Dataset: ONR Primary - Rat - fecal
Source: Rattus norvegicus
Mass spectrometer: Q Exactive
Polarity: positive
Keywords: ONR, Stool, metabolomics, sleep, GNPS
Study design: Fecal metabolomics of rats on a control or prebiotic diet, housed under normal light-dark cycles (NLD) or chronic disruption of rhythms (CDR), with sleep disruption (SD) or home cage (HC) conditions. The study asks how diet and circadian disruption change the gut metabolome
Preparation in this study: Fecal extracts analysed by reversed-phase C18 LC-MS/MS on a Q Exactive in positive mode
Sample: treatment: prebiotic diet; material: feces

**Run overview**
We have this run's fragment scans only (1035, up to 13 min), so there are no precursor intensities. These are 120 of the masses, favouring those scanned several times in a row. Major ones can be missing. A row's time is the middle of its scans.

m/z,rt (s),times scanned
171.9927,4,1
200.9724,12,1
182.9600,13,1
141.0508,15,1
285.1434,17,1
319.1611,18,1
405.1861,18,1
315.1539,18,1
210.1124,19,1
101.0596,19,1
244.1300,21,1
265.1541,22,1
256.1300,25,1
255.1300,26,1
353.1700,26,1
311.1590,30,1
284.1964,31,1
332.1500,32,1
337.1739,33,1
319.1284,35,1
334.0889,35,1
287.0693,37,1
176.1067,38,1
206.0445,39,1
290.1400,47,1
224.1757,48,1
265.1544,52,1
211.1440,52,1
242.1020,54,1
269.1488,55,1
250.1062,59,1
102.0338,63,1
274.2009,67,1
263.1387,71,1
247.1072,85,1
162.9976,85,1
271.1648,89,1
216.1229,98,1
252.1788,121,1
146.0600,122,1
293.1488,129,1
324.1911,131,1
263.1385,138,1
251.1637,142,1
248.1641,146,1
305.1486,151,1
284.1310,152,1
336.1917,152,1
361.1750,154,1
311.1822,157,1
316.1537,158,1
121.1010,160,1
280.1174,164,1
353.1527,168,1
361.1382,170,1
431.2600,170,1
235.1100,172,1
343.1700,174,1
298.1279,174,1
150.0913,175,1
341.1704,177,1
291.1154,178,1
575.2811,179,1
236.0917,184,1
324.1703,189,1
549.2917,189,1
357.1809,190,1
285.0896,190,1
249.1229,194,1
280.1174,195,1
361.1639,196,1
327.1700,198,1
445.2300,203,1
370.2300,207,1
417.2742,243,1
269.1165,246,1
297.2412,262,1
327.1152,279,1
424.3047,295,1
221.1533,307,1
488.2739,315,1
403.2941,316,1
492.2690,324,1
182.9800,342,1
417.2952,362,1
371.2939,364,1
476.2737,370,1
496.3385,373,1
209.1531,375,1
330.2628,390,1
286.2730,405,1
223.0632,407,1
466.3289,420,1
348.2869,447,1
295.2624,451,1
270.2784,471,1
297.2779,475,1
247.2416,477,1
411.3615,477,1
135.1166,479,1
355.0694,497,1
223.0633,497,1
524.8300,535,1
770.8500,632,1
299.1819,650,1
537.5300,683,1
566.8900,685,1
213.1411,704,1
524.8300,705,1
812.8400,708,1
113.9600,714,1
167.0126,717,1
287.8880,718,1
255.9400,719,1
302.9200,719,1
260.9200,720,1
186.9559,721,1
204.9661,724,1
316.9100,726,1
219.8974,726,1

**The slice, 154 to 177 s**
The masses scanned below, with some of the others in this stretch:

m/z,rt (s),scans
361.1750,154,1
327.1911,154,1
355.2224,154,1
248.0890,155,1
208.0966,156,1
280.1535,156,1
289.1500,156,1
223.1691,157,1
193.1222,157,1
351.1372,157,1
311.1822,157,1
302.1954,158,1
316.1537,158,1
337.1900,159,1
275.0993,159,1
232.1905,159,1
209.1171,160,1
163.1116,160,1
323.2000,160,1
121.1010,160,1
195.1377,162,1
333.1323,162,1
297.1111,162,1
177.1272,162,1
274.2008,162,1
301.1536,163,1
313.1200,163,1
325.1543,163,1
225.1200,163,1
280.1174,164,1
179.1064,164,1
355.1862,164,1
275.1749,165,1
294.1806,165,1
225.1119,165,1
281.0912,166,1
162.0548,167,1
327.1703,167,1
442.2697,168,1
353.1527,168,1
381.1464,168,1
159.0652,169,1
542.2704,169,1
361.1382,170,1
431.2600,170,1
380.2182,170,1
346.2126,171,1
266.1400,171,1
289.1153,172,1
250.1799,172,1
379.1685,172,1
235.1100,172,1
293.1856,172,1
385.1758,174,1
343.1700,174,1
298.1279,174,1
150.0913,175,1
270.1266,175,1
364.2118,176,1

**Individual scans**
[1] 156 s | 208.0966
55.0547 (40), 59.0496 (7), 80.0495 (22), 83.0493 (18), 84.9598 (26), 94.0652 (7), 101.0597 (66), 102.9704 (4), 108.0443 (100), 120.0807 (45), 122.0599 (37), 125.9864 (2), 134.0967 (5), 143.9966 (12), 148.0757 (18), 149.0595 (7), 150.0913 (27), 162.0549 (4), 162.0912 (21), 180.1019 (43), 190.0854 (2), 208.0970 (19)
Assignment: The ion is C11H14NO3+.
Fragment ions: m/z 55.0547 C4H7+ (loss of C7H7NO3); m/z 59.0496 C3H7O+ (loss of C8H7NO2); m/z 80.0495 C5H6N+ (loss of C6H8O3); m/z 83.0493 C5H7O+ (loss of C6H7NO2); m/z 94.0652 C6H8N+ (loss of C5H6O3); m/z 101.0597 C5H9O2+ (loss of C6H5NO); m/z 108.0443 C6H6NO+ (loss of C5H8O2); m/z 120.0807 C8H10N+ (loss of C3H4O3); m/z 122.0599 C7H8NO+ (loss of C4H6O2); m/z 134.0967 C9H12N+ (loss of C2H2O3); m/z 148.0757 C9H10NO+ (loss of C2H4O2); m/z 149.0595 C9H9O2+ (loss of C2H5NO); m/z 150.0913 C9H12NO+ (loss of C2H2O2); m/z 162.0549 C9H8NO2+ (loss of C2H6O); m/z 162.0912 C10H12NO+ (loss of CH2O2); m/z 180.1019 C10H14NO2+ (loss of CO); m/z 208.0970 precursor
Candidates, with the chance of each: 5-[2-formyl-5-(hydroxymethyl)pyrrol-1-yl]pentanoic acid, O=Cc1ccc(CO)n1CCCCC(=O)O as [M+H-H2O]+ (in silico) 0.06; CC(C)C1C(=O)OCc2ccc(C=O)n21 as [M+H]+ 0.06; CC(CC(=O)O)Cn1c(C=O)ccc1CO as [M+H-H2O]+ (in silico) 0.03; not listed 0.85

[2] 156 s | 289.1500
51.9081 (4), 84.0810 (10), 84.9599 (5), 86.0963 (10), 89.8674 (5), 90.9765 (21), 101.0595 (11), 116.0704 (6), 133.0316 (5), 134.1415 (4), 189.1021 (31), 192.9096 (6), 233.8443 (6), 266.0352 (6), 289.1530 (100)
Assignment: Tentative composition C14H22N2NaO3+. Another ion of the same compound would help confirm this.
Fragment ions: m/z 84.0810 C5H10N+; m/z 86.0963 C5H12N+; m/z 101.0595 C5H9O2+ (loss of C9H13N2NaO); m/z 116.0704 C5H10NO2+ (loss of C9H12NNaO); m/z 189.1021 C11H13N2O+; m/z 289.1530 precursor

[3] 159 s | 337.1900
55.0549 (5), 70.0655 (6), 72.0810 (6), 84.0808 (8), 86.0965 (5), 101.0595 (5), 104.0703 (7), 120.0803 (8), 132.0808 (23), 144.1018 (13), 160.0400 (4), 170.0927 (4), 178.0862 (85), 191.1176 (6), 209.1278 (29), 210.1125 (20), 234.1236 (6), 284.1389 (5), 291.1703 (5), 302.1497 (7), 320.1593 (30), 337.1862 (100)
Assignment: By mass alone: 132.0808 C9H10N+, 120.0803 C8H10N+, 104.0703 C4H10NO2+, 86.0965 C5H12N+, 84.0808 C5H10N+, 72.0810 C4H10N+, 70.0655 C4H8N+, 55.0549 C4H7+. No formula scored well. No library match.

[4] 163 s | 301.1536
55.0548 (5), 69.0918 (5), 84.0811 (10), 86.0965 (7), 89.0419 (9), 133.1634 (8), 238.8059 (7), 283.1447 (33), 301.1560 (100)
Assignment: Ion C17H21N2O3+, likely [M+H]+ of C17H20N2O3; structure open.
Fragment ions: m/z 55.0548 C4H7+; m/z 84.0811 C5H10N+; m/z 86.0965 C5H12N+; m/z 283.1447 C17H19N2O2+ (loss of H2O); m/z 301.1560 precursor
Candidates for C17H20N2O3 [M+H]+, with the chance of each: CC(O)c1onc(-c2ccccc2)c1C(=O)N1CCCCC1 0.17; not listed 0.83

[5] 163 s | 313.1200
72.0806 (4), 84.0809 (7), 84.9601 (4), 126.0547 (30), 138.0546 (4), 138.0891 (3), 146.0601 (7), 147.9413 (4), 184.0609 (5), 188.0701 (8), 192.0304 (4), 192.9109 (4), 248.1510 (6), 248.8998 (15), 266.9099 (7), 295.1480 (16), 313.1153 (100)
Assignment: By mass alone: 84.0809 C5H10N+, 72.0806 C4H10N+. No formula scored well. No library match.

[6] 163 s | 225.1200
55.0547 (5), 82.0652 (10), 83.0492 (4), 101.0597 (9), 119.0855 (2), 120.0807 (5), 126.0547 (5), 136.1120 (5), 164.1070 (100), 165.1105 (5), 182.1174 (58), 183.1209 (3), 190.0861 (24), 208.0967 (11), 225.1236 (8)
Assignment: Ion C11H17N2O3+, likely [M+H]+ of C11H16N2O3; structure open.
Fragment ions: m/z 55.0547 C4H7+ (loss of C7H10N2O3); m/z 82.0652 C5H8N+ (loss of C6H9NO3); m/z 101.0597 C5H9O2+ (loss of C6H8N2O); m/z 120.0807 C8H10N+ (loss of C3H7NO3); m/z 126.0547 C6H8NO2+ (loss of C5H9NO); m/z 136.1120 C9H14N+ (loss of C2H3NO3); m/z 164.1070 C10H14NO+ (loss of CH3NO2); m/z 182.1174 C10H16NO2+ (loss of HNCO); m/z 190.0861 C11H12NO2+ (loss of H2O + NH3); m/z 208.0967 C11H14NO3+ (loss of NH3); m/z 225.1236 precursor

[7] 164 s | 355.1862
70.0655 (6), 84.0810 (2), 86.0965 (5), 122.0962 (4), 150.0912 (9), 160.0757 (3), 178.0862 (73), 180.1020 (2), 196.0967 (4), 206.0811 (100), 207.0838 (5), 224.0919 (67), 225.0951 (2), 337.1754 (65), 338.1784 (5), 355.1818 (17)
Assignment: Tentative composition C17H27N2O6+.
Fragment ions: m/z 70.0655 C4H8N+; m/z 86.0965 C5H12N+; m/z 122.0962 C8H12N+; m/z 150.0912 C9H12NO+; m/z 178.0862 C10H12NO2+ (loss of C7H15NO4); m/z 196.0967 C10H14NO3+ (loss of C7H13NO3); m/z 206.0811 C11H12NO3+ (loss of C6H15NO3); m/z 224.0919 C11H14NO4+ (loss of C6H13NO2); m/z 337.1754 C17H25N2O5+ (loss of H2O)

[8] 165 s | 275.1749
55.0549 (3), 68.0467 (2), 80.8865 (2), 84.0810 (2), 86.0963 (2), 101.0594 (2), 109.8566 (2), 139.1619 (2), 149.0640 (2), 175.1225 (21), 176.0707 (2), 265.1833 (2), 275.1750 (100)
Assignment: Tentative composition C16H23N2O2+.
Fragment ions: m/z 55.0549 C4H7+; m/z 84.0810 C5H10N+ (loss of C11H13NO2); m/z 86.0963 C5H12N+ (loss of C11H11NO2); m/z 101.0594 C5H9O2+ (loss of C11H14N2); m/z 175.1225 C11H15N2+ (loss of C5H8O2); m/z 176.0707 C10H10NO2+ (loss of C6H13N); m/z 275.1750 precursor

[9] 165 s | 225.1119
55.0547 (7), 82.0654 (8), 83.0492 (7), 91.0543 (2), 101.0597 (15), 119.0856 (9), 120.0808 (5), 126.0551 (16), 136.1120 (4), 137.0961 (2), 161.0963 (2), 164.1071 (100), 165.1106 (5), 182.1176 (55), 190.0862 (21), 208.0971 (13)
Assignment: Tentative composition C12H17O4+. Another ion of the same compound would help confirm this. Some main peaks are unassigned, so the spectrum may be mixed.

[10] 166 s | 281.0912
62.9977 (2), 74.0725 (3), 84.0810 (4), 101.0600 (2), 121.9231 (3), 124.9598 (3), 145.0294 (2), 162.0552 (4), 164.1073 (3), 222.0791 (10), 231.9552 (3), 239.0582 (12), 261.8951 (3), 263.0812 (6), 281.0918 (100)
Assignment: Ion C16H13N2O3+, likely [M+H]+ of C16H12N2O3; structure open. This scan alone may not settle the call.
Fragment ions: m/z 162.0552 C9H8NO2+ (loss of C7H5NO); m/z 222.0791 C14H10N2O+•; m/z 239.0582 C14H9NO3+•; m/z 263.0812 C16H11N2O2+ (loss of H2O); m/z 281.0918 precursor

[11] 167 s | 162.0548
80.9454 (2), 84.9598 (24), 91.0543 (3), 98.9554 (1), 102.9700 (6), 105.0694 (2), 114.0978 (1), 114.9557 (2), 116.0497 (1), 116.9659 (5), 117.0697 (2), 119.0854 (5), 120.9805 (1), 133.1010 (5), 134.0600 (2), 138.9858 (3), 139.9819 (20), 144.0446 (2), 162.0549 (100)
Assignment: Tentative composition C9H8NO2+. This scan alone may not settle the call.

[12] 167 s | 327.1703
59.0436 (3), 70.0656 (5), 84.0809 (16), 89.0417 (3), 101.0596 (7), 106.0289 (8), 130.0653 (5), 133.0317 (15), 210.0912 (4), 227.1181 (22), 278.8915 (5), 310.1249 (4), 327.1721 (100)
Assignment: By mass alone: 130.0653 C9H8N+, 84.0809 C5H10N+, 70.0656 C4H8N+. No formula scored well. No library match.

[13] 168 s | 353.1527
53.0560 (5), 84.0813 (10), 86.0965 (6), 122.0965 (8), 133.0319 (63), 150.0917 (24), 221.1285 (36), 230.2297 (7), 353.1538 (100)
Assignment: By mass alone: 150.0917 C9H12NO+, 122.0965 C8H12N+, 86.0965 C5H12N+, 84.0813 C5H10N+. Tentative formulas, best first: C17H25N2O4S+, score 0.35. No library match.

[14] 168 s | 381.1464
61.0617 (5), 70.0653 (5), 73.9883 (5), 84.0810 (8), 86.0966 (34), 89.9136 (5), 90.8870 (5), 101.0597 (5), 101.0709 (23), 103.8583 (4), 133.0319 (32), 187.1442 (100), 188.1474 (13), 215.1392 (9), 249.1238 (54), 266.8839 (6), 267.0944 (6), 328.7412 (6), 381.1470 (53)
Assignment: By mass alone: 101.0709 C4H9N2O+, 86.0966 C5H12N+, 84.0810 C5H10N+, 70.0653 C4H8N+. Tentative formulas, best first: C18H25N2O5S+, score 0.32. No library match.

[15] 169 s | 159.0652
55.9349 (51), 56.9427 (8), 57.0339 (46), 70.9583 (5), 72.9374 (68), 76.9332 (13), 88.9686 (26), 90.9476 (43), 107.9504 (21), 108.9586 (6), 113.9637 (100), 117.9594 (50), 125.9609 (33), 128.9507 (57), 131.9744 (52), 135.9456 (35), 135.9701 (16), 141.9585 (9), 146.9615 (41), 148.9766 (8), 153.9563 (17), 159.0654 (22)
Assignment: Tentative composition C7H11O4+. This scan alone may not settle the call. Some main peaks are unassigned, so the spectrum may be mixed.

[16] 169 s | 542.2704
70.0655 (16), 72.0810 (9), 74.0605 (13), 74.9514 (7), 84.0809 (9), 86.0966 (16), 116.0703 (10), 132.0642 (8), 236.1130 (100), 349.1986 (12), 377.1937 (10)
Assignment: Ion C25H40N3O10+, likely [M+H]+ of C25H39N3O10; structure open.
Fragment ions: m/z 70.0655 C4H8N+; m/z 72.0810 C4H10N+; m/z 74.0605 C3H8NO+; m/z 84.0809 C5H10N+; m/z 86.0966 C5H12N+; m/z 116.0703 C5H10NO2+; m/z 236.1130 C9H18NO6+; m/z 349.1986 C15H29N2O7+ (loss of C10H11NO3)
Candidates for C25H39N3O10 [M+H]+, with the chance of each: CC(C)CC(NC(=O)C(NCC(=O)C(O)C(O)C(O)CO)C(C)O)C(=O)NC(Cc1ccccc1)C(=O)O (in silico) 0.07; CCC(C)C(NC(=O)C(NCC(=O)C(O)C(O)C(O)CO)C(C)O)C(=O)NC(Cc1ccccc1)C(=O)O (in silico) 0.05; not listed 0.88

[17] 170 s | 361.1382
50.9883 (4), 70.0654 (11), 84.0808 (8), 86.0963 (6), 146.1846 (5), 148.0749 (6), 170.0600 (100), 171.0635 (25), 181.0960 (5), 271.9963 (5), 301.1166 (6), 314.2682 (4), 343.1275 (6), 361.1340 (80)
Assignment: By mass alone: 86.0963 C5H12N+, 84.0808 C5H10N+, 70.0654 C4H8N+. No formula scored well. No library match.

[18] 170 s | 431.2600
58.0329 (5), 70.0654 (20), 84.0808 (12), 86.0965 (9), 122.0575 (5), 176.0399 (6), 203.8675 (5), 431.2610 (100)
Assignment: By mass alone: 86.0965 C5H12N+, 84.0808 C5H10N+, 70.0654 C4H8N+. No formula scored well. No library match.

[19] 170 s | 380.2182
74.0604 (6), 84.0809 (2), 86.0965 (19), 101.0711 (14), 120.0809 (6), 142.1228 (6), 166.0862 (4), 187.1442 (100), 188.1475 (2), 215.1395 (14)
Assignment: Ion C19H30N3O5+, likely [M+H]+ of C19H29N3O5; structure open. Class: Polypeptides.
Fragment ions: m/z 74.0604 C3H8NO+; m/z 86.0965 C5H12N+; m/z 101.0711 C4H9N2O+; m/z 120.0809 C8H10N+; m/z 142.1228 C8H16NO+; m/z 187.1442 C9H19N2O2+ (loss of C10H11NO3); m/z 215.1395 C10H19N2O3+ (loss of C9H11NO2)
Candidates for C19H29N3O5 [M+H]+, with the chance of each: Thr-Ile-Phe, CCC(C)C(NC(=O)C(N)C(C)O)C(=O)NC(Cc1ccccc1)C(=O)O 0.44; Thr-Leu-Phe, CC(C)CC(NC(=O)C(N)C(C)O)C(=O)NC(Cc1ccccc1)C(=O)O 0.07; not listed 0.49

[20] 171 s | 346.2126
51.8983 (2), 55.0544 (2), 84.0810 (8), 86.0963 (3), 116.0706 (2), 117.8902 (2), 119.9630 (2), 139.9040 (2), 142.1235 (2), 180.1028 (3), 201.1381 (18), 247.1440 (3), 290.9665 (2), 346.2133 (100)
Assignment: By mass alone: 142.1235 C8H16NO+, 116.0706 C5H10NO2+, 86.0963 C5H12N+, 84.0810 C5H10N+, 55.0544 C4H7+. Tentative formulas, best first: C19H28N3O3+, score 0.49. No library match.

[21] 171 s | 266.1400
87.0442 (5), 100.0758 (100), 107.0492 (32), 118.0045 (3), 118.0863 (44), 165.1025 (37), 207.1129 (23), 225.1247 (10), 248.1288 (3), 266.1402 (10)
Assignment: The ion is C14H20NO4+.
Fragment ions: m/z 87.0442 C4H7O2+ (loss of C10H13NO2); m/z 100.0758 C5H10NO+ (loss of C9H10O3); m/z 107.0492 C7H7O+ (loss of C7H13NO3); m/z 118.0863 C5H12NO2+ (loss of C9H8O2); m/z 266.1402 precursor

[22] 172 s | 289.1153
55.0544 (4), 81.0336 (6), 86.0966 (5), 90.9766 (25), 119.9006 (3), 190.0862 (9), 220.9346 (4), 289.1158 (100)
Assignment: The ion is C13H18N2NaO4+. Another ion of the same compound would help confirm this.

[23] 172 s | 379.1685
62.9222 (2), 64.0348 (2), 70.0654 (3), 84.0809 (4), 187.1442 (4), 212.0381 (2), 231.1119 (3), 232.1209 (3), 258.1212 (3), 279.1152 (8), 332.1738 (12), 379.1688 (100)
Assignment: By mass alone: 84.0809 C5H10N+, 70.0654 C4H8N+. Tentative formulas, best first: C19H27N2O4S+, score 0.13. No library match.

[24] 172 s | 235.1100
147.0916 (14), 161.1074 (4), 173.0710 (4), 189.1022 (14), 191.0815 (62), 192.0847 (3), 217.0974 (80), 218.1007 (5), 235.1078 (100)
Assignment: Ion C12H15N2O3+, likely [M+H]+ of C12H14N2O3; structure open.
Fragment ions: m/z 147.0916 C9H11N2+ (loss of C3H4O3); m/z 161.1074 C10H13N2+ (loss of C2H2O3); m/z 173.0710 C10H9N2O+ (loss of C2H6O2); m/z 189.1022 C11H13N2O+ (loss of CH2O2); m/z 191.0815 C10H11N2O2+ (loss of C2H4O); m/z 217.0974 C12H13N2O2+ (loss of H2O); m/z 235.1078 precursor

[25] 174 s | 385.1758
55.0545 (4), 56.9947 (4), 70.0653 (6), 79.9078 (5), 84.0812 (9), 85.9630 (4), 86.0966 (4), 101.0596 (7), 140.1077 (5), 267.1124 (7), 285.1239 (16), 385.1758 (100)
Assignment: Tentatively CC(C)(C)OC(=O)NCC12C=CC(O1)C1C(=O)N(Cc3ccccc3)C(=O)C12 (C21H24N2O5, [M+H]+).
Fragment ions: m/z 55.0545 C4H7+; m/z 70.0653 C4H8N+; m/z 84.0812 C5H10N+; m/z 86.0966 C5H12N+; m/z 101.0596 C5H9O2+; m/z 140.1077 C8H14NO+; m/z 267.1124 C16H15N2O2+ (loss of C5H10O3); m/z 285.1239 C16H17N2O3+ (loss of C5H8O2); m/z 385.1758 precursor
Candidates for C21H24N2O5 [M+H]+, with the chance of each: CC(C)(C)OC(=O)NCC12C=CC(O1)C1C(=O)N(Cc3ccccc3)C(=O)C12 0.65; not listed 0.35

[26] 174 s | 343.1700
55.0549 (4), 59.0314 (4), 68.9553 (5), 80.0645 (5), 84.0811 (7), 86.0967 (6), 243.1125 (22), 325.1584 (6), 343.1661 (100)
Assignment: By mass alone: 86.0967 C5H12N+, 84.0811 C5H10N+, 55.0549 C4H7+. No formula scored well. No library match.

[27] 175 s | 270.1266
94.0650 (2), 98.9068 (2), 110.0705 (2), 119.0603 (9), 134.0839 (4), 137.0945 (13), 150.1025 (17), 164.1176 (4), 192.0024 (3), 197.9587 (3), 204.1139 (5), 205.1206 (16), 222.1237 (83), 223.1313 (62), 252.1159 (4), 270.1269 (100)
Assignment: Precursor loses CH4S to 222.1237. Tentative formulas, best first: C12H20N3O2S+, score 0.85. Top candidate: [M+H]+ of C12H19N3O2S. If C12H20N3O2S+: assigned ions: 252.1159 C12H18N3OS+, 222.1237 C11H16N3O2+, 204.1139 C11H14N3O+, 164.1176 C9H14N3+, 150.1025 C8H12N3+, 119.0603 C7H7N2+. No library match.

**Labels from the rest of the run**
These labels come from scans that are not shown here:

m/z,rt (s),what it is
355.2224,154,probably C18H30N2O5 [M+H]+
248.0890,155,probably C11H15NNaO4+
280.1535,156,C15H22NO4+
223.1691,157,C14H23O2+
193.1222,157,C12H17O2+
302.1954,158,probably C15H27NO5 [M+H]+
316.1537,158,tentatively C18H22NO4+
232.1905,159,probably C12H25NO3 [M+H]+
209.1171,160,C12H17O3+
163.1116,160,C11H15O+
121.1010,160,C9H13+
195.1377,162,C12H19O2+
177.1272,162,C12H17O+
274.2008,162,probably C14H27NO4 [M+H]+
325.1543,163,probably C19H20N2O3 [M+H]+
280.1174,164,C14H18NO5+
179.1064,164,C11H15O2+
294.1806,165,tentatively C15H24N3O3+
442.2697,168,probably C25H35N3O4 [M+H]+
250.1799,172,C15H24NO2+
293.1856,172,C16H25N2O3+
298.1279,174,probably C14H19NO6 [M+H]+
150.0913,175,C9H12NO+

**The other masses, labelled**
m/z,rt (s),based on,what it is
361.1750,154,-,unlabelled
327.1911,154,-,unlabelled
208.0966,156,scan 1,C11H14NO3+
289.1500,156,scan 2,tentatively C14H22N2NaO3+
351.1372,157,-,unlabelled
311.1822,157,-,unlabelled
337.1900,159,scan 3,unlabelled
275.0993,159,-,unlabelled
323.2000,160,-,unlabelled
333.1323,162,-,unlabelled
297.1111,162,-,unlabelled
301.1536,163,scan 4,probably C17H20N2O3 [M+H]+
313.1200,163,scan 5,unlabelled
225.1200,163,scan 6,probably C11H16N2O3 [M+H]+
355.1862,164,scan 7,tentatively C17H27N2O6+
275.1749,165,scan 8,tentatively C16H23N2O2+
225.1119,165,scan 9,tentatively C12H17O4+ (the spectrum may be mixed)
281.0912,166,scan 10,probably C16H12N2O3 [M+H]+
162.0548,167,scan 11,tentatively C9H8NO2+
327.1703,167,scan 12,unlabelled
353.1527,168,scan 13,unlabelled
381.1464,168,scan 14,unlabelled
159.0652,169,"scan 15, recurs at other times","tentatively C7H11O4+ (the spectrum may be mixed) (perhaps background, or a peak's tail)"
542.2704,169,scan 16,probably C25H39N3O10 [M+H]+
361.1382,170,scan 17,unlabelled
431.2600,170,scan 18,unlabelled
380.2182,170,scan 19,probably C19H29N3O5 [M+H]+
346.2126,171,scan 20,unlabelled
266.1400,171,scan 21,C14H20NO4+
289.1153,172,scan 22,probably C13H18N2NaO4+
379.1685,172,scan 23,unlabelled
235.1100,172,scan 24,probably C12H14N2O3 [M+H]+
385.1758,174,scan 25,"tentatively CC(C)(C)OC(=O)NCC12C=CC(O1)C1C(=O)N(Cc3ccccc3)C(=O)C12, C21H24N2O5 [M+H]+"
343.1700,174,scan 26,unlabelled
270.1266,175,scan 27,unlabelled
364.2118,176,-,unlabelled